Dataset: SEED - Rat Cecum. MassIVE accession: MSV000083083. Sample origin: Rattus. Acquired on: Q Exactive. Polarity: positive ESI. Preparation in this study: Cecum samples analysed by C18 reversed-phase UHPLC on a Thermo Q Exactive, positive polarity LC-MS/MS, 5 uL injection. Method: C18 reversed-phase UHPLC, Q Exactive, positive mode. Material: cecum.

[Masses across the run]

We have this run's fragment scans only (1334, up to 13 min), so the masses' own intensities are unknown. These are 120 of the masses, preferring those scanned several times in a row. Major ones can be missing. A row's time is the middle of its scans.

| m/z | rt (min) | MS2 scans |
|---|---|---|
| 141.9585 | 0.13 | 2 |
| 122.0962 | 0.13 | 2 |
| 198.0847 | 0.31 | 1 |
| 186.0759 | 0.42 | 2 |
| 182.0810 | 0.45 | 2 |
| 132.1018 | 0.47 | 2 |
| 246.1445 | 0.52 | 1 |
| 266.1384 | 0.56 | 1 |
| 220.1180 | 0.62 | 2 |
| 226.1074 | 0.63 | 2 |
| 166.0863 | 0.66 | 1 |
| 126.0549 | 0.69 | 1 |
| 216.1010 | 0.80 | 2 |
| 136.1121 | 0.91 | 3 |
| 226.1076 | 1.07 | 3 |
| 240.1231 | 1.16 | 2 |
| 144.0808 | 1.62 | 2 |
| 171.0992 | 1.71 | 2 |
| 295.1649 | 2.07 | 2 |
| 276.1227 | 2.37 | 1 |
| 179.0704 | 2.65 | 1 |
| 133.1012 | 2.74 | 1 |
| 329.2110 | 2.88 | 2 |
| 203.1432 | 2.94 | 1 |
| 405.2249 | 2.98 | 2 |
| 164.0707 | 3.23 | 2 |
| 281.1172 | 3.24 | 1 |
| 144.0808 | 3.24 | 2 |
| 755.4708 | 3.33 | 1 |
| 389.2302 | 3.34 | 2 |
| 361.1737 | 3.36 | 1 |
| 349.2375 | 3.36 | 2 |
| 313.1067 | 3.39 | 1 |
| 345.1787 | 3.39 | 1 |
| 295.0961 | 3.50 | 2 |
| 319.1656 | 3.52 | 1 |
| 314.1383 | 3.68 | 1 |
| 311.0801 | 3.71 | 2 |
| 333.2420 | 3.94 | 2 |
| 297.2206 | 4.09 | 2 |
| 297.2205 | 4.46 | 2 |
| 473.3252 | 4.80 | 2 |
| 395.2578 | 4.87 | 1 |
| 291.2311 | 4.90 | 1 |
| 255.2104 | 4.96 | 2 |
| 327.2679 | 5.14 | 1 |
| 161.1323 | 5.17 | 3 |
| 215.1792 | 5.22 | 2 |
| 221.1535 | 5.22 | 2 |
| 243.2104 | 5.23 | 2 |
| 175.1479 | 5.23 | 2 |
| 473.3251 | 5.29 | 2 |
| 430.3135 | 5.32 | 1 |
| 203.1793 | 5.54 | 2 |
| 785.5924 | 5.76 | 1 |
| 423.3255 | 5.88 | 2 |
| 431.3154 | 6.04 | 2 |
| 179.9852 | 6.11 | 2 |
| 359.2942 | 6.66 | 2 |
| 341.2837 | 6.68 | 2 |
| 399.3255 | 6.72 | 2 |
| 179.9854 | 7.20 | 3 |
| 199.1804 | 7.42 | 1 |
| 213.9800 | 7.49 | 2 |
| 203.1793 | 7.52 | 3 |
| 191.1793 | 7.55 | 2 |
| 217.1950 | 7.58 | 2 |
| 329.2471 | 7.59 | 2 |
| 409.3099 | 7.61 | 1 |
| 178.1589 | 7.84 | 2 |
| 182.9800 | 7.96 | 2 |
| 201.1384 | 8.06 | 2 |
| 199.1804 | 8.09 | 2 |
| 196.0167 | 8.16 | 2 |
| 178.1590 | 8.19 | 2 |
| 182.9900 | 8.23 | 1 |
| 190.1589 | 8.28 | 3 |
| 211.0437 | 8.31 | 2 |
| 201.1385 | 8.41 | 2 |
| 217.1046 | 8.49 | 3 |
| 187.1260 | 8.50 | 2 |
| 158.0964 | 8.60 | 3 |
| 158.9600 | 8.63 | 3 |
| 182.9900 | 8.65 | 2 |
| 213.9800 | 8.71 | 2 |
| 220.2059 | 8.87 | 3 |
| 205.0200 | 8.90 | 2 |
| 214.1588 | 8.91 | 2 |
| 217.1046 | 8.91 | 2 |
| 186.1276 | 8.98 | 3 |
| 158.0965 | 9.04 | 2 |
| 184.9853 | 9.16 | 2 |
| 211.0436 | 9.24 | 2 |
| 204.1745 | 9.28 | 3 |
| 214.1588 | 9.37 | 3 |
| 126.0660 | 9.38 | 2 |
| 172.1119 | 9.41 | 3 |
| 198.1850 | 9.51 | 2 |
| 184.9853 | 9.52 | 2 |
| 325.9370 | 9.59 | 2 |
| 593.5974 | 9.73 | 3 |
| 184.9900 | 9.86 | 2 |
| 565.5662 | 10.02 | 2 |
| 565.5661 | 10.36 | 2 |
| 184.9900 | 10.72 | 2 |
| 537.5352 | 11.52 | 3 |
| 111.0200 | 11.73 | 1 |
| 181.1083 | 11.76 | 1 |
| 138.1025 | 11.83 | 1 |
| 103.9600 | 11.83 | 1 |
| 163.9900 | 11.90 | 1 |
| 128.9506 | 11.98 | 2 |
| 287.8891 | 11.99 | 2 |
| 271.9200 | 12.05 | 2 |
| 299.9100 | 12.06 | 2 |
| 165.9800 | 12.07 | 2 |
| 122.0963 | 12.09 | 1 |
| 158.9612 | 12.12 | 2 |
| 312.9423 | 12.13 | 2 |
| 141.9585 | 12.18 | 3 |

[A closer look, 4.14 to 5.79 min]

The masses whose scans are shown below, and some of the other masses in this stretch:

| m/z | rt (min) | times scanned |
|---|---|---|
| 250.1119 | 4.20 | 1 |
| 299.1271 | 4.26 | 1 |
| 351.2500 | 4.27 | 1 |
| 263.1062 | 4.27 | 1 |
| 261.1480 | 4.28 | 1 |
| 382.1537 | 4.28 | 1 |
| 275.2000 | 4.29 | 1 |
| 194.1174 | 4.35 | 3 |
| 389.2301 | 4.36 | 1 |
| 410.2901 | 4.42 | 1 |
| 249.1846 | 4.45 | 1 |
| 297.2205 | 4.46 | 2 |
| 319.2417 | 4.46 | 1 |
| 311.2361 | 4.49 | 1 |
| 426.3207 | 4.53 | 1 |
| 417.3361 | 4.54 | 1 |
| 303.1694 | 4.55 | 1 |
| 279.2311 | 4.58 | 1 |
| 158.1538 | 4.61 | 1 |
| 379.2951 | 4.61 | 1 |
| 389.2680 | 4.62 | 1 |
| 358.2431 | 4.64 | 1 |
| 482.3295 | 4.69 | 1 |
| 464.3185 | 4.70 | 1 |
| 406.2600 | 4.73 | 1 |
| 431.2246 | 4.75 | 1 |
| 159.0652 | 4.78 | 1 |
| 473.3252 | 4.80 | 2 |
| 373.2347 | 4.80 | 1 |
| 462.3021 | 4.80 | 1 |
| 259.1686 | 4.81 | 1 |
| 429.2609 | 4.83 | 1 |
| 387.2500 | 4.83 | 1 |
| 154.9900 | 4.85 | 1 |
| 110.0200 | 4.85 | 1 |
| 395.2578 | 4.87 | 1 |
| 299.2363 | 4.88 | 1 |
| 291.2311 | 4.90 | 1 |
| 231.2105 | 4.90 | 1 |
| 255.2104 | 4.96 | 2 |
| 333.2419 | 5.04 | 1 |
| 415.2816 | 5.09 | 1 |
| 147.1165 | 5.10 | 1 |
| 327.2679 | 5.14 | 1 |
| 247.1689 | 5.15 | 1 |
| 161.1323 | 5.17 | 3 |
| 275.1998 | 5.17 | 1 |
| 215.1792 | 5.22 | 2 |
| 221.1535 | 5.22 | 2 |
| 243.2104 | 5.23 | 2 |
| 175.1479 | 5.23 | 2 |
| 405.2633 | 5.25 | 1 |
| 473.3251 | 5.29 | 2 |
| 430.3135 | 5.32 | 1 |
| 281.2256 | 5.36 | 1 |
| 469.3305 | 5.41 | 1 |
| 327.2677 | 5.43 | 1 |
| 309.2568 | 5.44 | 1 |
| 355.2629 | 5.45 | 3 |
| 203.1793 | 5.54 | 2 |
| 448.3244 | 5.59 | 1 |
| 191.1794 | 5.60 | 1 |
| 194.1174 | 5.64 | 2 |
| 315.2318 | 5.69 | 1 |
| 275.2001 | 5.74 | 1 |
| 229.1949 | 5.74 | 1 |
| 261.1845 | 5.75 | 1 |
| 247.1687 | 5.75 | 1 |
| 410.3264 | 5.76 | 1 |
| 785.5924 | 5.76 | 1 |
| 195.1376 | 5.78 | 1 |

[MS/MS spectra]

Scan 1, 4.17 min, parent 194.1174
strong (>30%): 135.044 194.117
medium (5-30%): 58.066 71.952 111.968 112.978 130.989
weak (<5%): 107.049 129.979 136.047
C11H16NO2+; most likely C11H16NO2 as [M]+. No structure assigned.
Ranked candidates for C11H16NO2 [M]+:
  (4-carboxyphenyl)methyl-trimethylazanium, C[N+](C)(C)Cc1ccc(C(=O)O)cc1 (0.48)
  (3-carboxyphenyl)methyl-trimethylazanium, C[N+](C)(C)Cc1cccc(C(=O)O)c1 (0.03)
  none of these (0.49)
Fragment ions:
  58.066 = C3H8N+
  107.049 = C7H7O+
  135.044 = C8H7O2+
  194.117 = C11H16NO2+ precursor

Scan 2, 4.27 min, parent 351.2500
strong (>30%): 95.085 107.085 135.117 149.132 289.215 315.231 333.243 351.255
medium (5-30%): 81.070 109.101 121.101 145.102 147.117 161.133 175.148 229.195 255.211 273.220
Ion formula probably C21H35O4+.
Fragment ions:
  81.070 = C6H9+
  95.085 = C7H11+
  107.085 = C8H11+
  109.101 = C8H13+
  121.101 = C9H13+
  135.117 = C10H15+
  145.102 = C11H13+
  147.117 = C11H15+
  149.132 = C11H17+
  161.133 = C12H17+
  175.148 = C13H19+
  229.195 = C17H25+
  255.211 = C19H27+
  273.220 = C19H29O+
  289.215 = C19H29O2+
  315.231 = C21H31O2+
  333.243 = C21H33O3+
  351.255 = C21H35O4+ precursor

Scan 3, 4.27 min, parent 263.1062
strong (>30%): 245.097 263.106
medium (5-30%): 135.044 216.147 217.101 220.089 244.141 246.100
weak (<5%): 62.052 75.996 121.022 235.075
Ion formula probably C18H15O2+.
Ranked candidates for C18H14O2 [M+H]+:
  2,5-diphenylbenzene-1,4-diol, Oc1cc(-c2ccccc2)c(O)cc1-c1ccccc1 (0.10)
  CC1c2ccccc2C=C2OC1C(=O)c1ccccc12 (0.05)
  1,2-dihydrochrysene-1,2-diol, OC1C=Cc2c(ccc3c2ccc2ccccc23)C1O (0.05)
  none of these (0.80)
Fragment ions:
  135.044 = C8H7O2+
  217.101 = C17H13+
  220.089 = C16H12O+•
  235.075 = C16H11O2+
  245.097 = C18H13O+
  263.106 = C18H15O2+ precursor

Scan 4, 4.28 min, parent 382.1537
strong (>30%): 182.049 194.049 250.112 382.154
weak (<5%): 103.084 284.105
[M+H]+ of C16H23N5O4S, probably CSc1nc(NCC=C(C)C)c2ncn(C3OC(CO)C(O)C3O)c2n1.
Ranked candidates for C16H23N5O4S [M+H]+:
  CSc1nc(NCC=C(C)C)c2ncn(C3OC(CO)C(O)C3O)c2n1 (0.77)
  none of these (0.23)
Fragment ions:
  182.049 = C6H8N5S+
  250.112 = C11H16N5S+
  382.154 = C16H24N5O4S+ precursor

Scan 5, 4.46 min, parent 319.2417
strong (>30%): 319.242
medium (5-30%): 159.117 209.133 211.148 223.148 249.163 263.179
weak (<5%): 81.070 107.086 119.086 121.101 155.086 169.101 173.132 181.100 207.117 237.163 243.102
Ion formula probably C24H31+.
Fragment ions:
  81.070 = C6H9+
  107.086 = C8H11+
  119.086 = C9H11+
  121.101 = C9H13+
  155.086 = C12H11+
  159.117 = C12H15+
  169.101 = C13H13+
  173.132 = C13H17+
  181.100 = C14H13+
  207.117 = C16H15+
  209.133 = C16H17+
  211.148 = C16H19+
  223.148 = C17H19+
  237.163 = C18H21+
  249.163 = C19H21+
  263.179 = C20H23+
  319.242 = C24H31+ precursor

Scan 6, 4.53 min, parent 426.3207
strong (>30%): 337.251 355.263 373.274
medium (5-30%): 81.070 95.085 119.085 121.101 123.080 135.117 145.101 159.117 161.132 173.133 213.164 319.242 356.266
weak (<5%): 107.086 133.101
[M+NH4]+ of C24H40O5, probably Muricholic acid, CC(CCC(=O)O)C1CCC2C3C(O)C(O)C4CC(O)CCC4(C)C3CCC12C. Likely class: Steroids and steroid derivatives.
Ranked candidates for C24H40O5 [M+NH4]+:
  Muricholic acid, CC(CCC(=O)O)C1CCC2C3C(O)C(O)C4CC(O)CCC4(C)C3CCC12C (0.72)
  CC(CCC(=O)O)C1CCC2C3C(O)CC4CC(O)CCC4(C)C3C(O)CC12C (0.05)
  none of these (0.23)
Fragment ions:
  81.070 = C6H9+
  95.085 = C7H11+
  107.086 = C8H11+
  119.085 = C9H11+
  121.101 = C9H13+
  123.080 = C8H11O+
  133.101 = C10H13+
  135.117 = C10H15+
  145.101 = C11H13+
  159.117 = C12H15+
  161.132 = C12H17+
  173.133 = C13H17+
  213.164 = C16H21+
  355.263 = C24H35O2+
  373.274 = C24H37O3+

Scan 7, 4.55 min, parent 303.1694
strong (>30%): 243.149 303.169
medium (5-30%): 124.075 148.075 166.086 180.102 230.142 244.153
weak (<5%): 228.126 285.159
Tentatively CCC1=C(C)C(=O)NC1=Cc1[nH]c(C)c(CCC(=O)O)c1C or a related isomer (C17H22N2O3, [M+H]+). Likely class: Tetrapyrroles and derivatives.
Ranked candidates for C17H22N2O3 [M+H]+:
  CCC1=C(C)C(=O)NC1=Cc1[nH]c(C)c(CCC(=O)O)c1C (0.29)
  CCC1=C(CC)C(=Cc2[nH]cc(CCC(=O)O)c2C)NC1=O (0.05)
  CCC1=C(C)C(=O)NC1=Cc1cc(C)c(CCCC(=O)O)[nH]1 (0.04)
  none of these (0.62)
Fragment ions:
  124.075 = C7H10NO+
  148.075 = C9H10NO+
  166.086 = C9H12NO2+
  180.102 = C10H14NO2+
  243.149 = C15H19N2O+
  303.169 = C17H23N2O3+ precursor

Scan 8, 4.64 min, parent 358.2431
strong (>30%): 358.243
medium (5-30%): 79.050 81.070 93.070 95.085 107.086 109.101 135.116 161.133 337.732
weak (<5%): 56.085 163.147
Ion formula probably C21H34NaO3+. The selected precursor is its M+1 isotope peak.

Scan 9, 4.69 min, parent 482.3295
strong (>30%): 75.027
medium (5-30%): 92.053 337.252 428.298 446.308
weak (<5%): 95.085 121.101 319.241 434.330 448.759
Tentatively CSCCNC(=O)CCC(C)C1CCC2C3C(O)C(O)C4CC(O)CCC4(C)C3CCC12C (C27H47NO4S, [M+H]+). Likely class: Steroids and steroid derivatives.
Ranked candidates for C27H47NO4S [M+H]+:
  CSCCNC(=O)CCC(C)C1CCC2C3C(O)C(O)C4CC(O)CCC4(C)C3CCC12C (0.56)
  CSCCNC(=O)CCC(C)C1CCC2C3C(O)CC4CC(O)CCC4(C)C3CC(O)C12C (0.17)
  none of these (0.27)
Fragment ions:
  75.027 = C3H7S+
  92.053 = C3H10NS+
  337.252 = C24H33O+
  428.298 = C27H42NOS+
  446.308 = C27H44NO2S+

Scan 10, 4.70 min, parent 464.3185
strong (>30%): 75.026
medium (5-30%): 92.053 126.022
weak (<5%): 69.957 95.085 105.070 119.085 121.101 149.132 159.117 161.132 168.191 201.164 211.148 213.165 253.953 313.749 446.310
Ion formula probably C27H46NO3S+.
Ranked candidates:
  CSCCNC(=O)CCC(C)C1CCC2C3C(O)CC4CC(=O)CCC4(C)C3CCC12C as [M+H]+ (in silico) (0.11)
  CSCCNC(=O)CCC(C)C1CCC2C3C(O)C(O)C4CC(O)CCC4(C)C3CCC12C as [M+H-H2O]+ (0.04)
  none of these (0.85)
Fragment ions:
  75.026 = C3H7S+
  92.053 = C3H10NS+
  126.022 = C2H8NO3S+
  213.165 = C16H21+

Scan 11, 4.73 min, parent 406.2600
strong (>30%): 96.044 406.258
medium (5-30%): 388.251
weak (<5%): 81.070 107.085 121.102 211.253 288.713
Ion formula probably C23H36NO5+. This scan alone may not settle the call.
Fragment ions:
  81.070 = C6H9+
  96.044 = C5H6NO+
  107.085 = C8H11+
  121.102 = C9H13+
  406.258 = C23H36NO5+ precursor

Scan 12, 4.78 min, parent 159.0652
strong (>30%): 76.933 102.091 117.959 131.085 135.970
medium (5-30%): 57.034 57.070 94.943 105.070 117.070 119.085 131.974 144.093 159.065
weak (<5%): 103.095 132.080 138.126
Likely inorganic or metal-containing ion. This scan alone may not settle the call.

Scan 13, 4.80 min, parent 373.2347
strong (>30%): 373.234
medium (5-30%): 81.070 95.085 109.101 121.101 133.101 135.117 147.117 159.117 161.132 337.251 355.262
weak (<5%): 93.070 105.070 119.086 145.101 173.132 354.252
Ion formula probably C21H34NaO4+.
Ranked candidates for C21H34O4 [M+Na]+:
  Tetrahydrocorticosterone, CC12CC(O)C3C(CCC4CC(O)CCC43C)C1CCC2C(=O)CO (0.38)
  none of these (0.62)
Fragment ions:
  81.070 = C6H9+
  93.070 = C7H9+
  95.085 = C7H11+
  105.070 = C8H9+
  109.101 = C8H13+
  119.086 = C9H11+
  121.101 = C9H13+
  133.101 = C10H13+
  135.117 = C10H15+
  145.101 = C11H13+
  147.117 = C11H15+
  159.117 = C12H15+
  161.132 = C12H17+
  173.132 = C13H17+
  373.234 = C21H34NaO4+ precursor

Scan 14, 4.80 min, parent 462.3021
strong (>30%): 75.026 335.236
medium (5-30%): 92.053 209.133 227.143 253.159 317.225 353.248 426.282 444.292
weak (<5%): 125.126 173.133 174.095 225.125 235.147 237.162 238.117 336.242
Tentatively CSCCNC(=O)CCC(C)C1CCC2C3C(=O)CC4CC(O)CCC4(C)C3CC(O)C12C (C27H45NO4S, [M+H-H2O]+).
Ranked candidates for C27H45NO4S [M+H-H2O]+:
  CSCCNC(=O)CCC(C)C1CCC2C3C(=O)CC4CC(O)CCC4(C)C3CC(O)C12C (0.58)
  none of these (0.42)
Fragment ions:
  75.026 = C3H7S+
  92.053 = C3H10NS+
  209.133 = C16H17+
  227.143 = C16H19O+
  235.147 = C18H19+
  253.159 = C18H21O+
  317.225 = C24H29+
  335.236 = C24H31O+
  353.248 = C24H33O2+
  426.282 = C27H40NOS+
  444.292 = C27H42NO2S+

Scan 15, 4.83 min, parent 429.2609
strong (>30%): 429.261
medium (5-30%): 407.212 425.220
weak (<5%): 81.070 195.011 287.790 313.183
Ion formula probably C24H38NaO5+. This scan alone may not settle the call.

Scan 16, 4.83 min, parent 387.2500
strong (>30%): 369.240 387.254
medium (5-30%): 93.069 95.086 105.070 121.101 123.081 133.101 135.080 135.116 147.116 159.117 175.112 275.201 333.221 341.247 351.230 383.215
Precursor loses H2O to 369.240, 2 H2O to 351.230. Fragments with one fitting formula: 159.117 C12H15+, 147.116 C11H15+, 135.116 C10H15+, 135.080 C9H11O+, 133.101 C10H13+, 123.081 C8H11O+, 121.101 C9H13+, 105.070 C8H9+, 95.086 C7H11+, 93.069 C7H9+.

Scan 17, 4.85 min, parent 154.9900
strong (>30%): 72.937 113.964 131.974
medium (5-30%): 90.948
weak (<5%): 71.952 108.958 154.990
Likely inorganic or metal-containing ion.

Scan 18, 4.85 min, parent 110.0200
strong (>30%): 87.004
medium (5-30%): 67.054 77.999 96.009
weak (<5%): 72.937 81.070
Likely inorganic or metal-containing ion. This scan alone may not settle the call.

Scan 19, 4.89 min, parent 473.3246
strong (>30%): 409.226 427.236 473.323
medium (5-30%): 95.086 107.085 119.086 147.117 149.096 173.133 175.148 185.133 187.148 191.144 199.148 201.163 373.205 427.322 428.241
Composition C29H45O5+; not identified further. This scan alone may not settle the call. Some main peaks are unassigned, so the spectrum may be mixed.

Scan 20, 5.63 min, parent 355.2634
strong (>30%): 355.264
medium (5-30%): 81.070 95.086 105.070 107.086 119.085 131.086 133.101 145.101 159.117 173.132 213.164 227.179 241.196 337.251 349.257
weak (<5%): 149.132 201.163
Composition C24H35O2+; not identified further. Likely class: Steroids and steroid derivatives.
Fragment ions:
  81.070 = C6H9+
  95.086 = C7H11+
  105.070 = C8H9+
  107.086 = C8H11+
  119.085 = C9H11+
  131.086 = C10H11+
  133.101 = C10H13+
  145.101 = C11H13+
  149.132 = C11H17+
  159.117 = C12H15+
  173.132 = C13H17+
  213.164 = C16H21+
  227.179 = C17H23+
  337.251 = C24H33O+
  355.264 = C24H35O2+ precursor

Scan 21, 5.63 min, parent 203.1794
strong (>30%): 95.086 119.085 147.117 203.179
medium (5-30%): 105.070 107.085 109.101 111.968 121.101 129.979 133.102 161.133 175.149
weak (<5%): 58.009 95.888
Composition C15H23+; not identified further.
Fragment ions:
  95.086 = C7H11+
  105.070 = C8H9+
  107.085 = C8H11+
  109.101 = C8H13+
  119.085 = C9H11+
  121.101 = C9H13+
  133.102 = C10H13+
  147.117 = C11H15+
  161.133 = C12H17+
  175.149 = C13H19+
  203.179 = C15H23+ precursor

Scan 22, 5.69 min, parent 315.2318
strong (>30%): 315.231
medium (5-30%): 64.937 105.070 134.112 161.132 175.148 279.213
Composition C21H31O2+; not identified further.
Ranked candidates:
  CC(=O)OC1=CCC2C3CCC4C=CCCC4(C)C3CCC12C as [M+H]+ (0.22)
  Alfaxalone, CC(=O)C1CCC2C3CCC4CC(O)CCC4(C)C3C(=O)CC12C as [M+H-H2O]+ (0.12)
  CC12CCC3C(CC=C4CCCCC43C)C1CC(=CC(=O)O)C2 as [M+H]+ (0.09)
  CC12CCCCC1=CCC1C2CCC2(C)C(=CC(=O)O)CCC12 as [M+H]+ (0.09)
  none of these (0.48)
Fragment ions:
  105.070 = C8H9+
  161.132 = C12H17+
  175.148 = C13H19+
  315.231 = C21H31O2+ precursor

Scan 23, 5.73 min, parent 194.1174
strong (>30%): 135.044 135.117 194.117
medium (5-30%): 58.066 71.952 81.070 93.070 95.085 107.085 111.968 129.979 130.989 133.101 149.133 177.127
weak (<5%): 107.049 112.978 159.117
Composition C11H16NO2+; not identified further.
Fragment ions:
  58.066 = C3H8N+
  81.070 = C6H9+
  93.070 = C7H9+
  95.085 = C7H11+
  107.049 = C7H7O+
  107.085 = C8H11+
  133.101 = C10H13+
  135.044 = C8H7O2+
  135.117 = C10H15+
  194.117 = C11H16NO2+ precursor

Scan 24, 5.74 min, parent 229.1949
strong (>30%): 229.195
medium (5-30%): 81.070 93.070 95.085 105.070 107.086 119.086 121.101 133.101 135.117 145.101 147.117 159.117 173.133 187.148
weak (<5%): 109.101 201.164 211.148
Composition C17H25+; not identified further.
Fragment ions:
  81.070 = C6H9+
  93.070 = C7H9+
  95.085 = C7H11+
  105.070 = C8H9+
  107.086 = C8H11+
  109.101 = C8H13+
  119.086 = C9H11+
  121.101 = C9H13+
  133.101 = C10H13+
  135.117 = C10H15+
  145.101 = C11H13+
  147.117 = C11H15+
  159.117 = C12H15+
  173.133 = C13H17+
  187.148 = C14H19+
  201.164 = C15H21+
  229.195 = C17H25+ precursor

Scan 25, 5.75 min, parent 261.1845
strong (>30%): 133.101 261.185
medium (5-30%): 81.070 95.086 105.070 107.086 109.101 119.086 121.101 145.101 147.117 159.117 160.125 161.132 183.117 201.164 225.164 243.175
Composition C17H25O2+; not identified further. May be an in-source fragment.
Fragment ions:
  81.070 = C6H9+
  95.086 = C7H11+
  105.070 = C8H9+
  107.086 = C8H11+
  109.101 = C8H13+
  119.086 = C9H11+
  121.101 = C9H13+
  133.101 = C10H13+
  145.101 = C11H13+
  147.117 = C11H15+
  159.117 = C12H15+
  160.125 = C12H16+•
  161.132 = C12H17+
  183.117 = C14H15+
  201.164 = C15H21+
  225.164 = C17H21+
  243.175 = C17H23O+
  261.185 = C17H25O2+ precursor

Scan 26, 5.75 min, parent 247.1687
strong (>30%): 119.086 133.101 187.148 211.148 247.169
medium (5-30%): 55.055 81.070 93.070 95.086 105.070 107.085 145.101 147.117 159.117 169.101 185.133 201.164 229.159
Composition C16H23O2+; not identified further. May be an in-source fragment.
Fragment ions:
  55.055 = C4H7+
  81.070 = C6H9+
  93.070 = C7H9+
  95.086 = C7H11+
  105.070 = C8H9+
  107.085 = C8H11+
  119.086 = C9H11+
  133.101 = C10H13+
  145.101 = C11H13+
  147.117 = C11H15+
  159.117 = C12H15+
  169.101 = C13H13+
  185.133 = C14H17+
  187.148 = C14H19+
  201.164 = C15H21+
  211.148 = C16H19+
  229.159 = C16H21O+
  247.169 = C16H23O2+ precursor

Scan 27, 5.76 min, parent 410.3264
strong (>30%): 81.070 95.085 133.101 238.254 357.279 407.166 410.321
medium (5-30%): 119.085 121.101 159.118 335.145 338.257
Composition C24H44NO4+; not identified further. Likely class: Steroids and steroid derivatives.
Fragment ions:
  81.070 = C6H9+
  95.085 = C7H11+
  119.085 = C9H11+
  121.101 = C9H13+
  133.101 = C10H13+
  238.254 = C16H32N+
  357.279 = C24H37O2+

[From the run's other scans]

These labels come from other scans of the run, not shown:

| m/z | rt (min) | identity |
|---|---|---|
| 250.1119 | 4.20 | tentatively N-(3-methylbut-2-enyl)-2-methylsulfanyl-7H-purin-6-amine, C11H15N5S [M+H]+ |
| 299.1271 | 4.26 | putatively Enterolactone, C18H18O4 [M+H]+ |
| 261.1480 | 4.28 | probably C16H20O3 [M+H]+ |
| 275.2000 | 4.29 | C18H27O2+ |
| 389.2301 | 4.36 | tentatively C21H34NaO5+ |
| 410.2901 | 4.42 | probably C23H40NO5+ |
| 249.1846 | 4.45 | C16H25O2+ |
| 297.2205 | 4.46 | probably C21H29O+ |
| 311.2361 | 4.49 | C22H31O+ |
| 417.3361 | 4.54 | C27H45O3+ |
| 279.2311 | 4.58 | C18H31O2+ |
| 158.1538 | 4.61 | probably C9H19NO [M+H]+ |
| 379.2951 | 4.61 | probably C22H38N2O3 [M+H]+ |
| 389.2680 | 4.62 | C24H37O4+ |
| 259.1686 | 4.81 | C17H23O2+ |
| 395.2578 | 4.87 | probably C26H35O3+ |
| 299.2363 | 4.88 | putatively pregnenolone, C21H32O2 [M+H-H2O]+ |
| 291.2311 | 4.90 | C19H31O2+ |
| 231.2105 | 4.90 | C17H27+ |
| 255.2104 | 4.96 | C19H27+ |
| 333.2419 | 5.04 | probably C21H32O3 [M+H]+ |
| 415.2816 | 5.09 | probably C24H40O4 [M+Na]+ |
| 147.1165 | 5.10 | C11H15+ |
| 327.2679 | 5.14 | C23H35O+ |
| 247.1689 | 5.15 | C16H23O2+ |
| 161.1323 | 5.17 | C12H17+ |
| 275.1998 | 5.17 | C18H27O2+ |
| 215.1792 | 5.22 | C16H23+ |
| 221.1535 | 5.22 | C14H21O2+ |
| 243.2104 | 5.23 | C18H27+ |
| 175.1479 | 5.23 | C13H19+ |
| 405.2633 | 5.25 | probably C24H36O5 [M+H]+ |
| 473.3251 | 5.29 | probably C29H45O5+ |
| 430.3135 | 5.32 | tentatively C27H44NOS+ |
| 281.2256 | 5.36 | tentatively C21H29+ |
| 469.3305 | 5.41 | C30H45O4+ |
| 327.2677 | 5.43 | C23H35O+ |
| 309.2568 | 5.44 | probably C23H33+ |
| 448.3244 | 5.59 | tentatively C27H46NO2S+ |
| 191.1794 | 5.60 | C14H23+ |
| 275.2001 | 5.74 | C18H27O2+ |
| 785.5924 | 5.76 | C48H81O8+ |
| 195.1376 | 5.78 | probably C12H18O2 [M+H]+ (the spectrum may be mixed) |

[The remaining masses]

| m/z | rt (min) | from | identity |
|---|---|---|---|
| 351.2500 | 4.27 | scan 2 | tentatively C21H35O4+ |
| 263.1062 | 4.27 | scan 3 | tentatively C18H15O2+ |
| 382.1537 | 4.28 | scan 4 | likely CSc1nc(NCC=C(C)C)c2ncn(C3OC(CO)C(O)C3O)c2n1, C16H23N5O4S [M+H]+ |
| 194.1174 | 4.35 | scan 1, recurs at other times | probably C11H16NO2 [M]+ (perhaps background, or a peak's tail) |
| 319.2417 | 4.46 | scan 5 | tentatively C24H31+ |
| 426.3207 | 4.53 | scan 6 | likely Muricholic acid, C24H40O5 [M+NH4]+ |
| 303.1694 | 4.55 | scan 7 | tentatively CCC1=C(C)C(=O)NC1=Cc1[nH]c(C)c(CCC(=O)O)c1C or an isomer, C17H22N2O3 [M+H]+ |
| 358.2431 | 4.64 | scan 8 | perhaps an isotope peak of C21H34NaO3+ |
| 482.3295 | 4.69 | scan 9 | tentatively CSCCNC(=O)CCC(C)C1CCC2C3C(O)C(O)C4CC(O)CCC4(C)C3CCC12C, C27H47NO4S [M+H]+ |
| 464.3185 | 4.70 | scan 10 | tentatively C27H46NO3S+ |
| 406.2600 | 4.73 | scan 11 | tentatively C23H36NO5+ |
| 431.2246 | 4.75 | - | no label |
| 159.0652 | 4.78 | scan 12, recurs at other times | probably an inorganic or metal-containing ion (perhaps background, or a peak's tail) |
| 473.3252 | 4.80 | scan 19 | probably C29H45O5+ (the spectrum may be mixed) |
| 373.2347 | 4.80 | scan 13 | tentatively C21H34NaO4+ |
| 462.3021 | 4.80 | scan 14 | tentatively CSCCNC(=O)CCC(C)C1CCC2C3C(=O)CC4CC(O)CCC4(C)C3CC(O)C12C, C27H45NO4S [M+H-H2O]+ |
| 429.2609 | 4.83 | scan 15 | tentatively C24H38NaO5+ |
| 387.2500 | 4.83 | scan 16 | no label |
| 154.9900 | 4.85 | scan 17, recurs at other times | probably an inorganic or metal-containing ion (perhaps background, or a peak's tail) |
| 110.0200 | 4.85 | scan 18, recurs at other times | probably an inorganic or metal-containing ion (perhaps background, or a peak's tail) |
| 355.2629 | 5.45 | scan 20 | C24H35O2+ |
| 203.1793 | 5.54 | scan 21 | C15H23+ |
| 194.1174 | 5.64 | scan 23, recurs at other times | C11H16NO2+ (perhaps background, or a peak's tail) |
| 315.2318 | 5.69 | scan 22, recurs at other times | C21H31O2+ (perhaps background, or a peak's tail) |
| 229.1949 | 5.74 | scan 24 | C17H25+ |
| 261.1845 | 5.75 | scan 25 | C17H25O2+ |
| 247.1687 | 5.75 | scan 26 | C16H23O2+ |
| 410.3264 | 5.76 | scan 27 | C24H44NO4+ |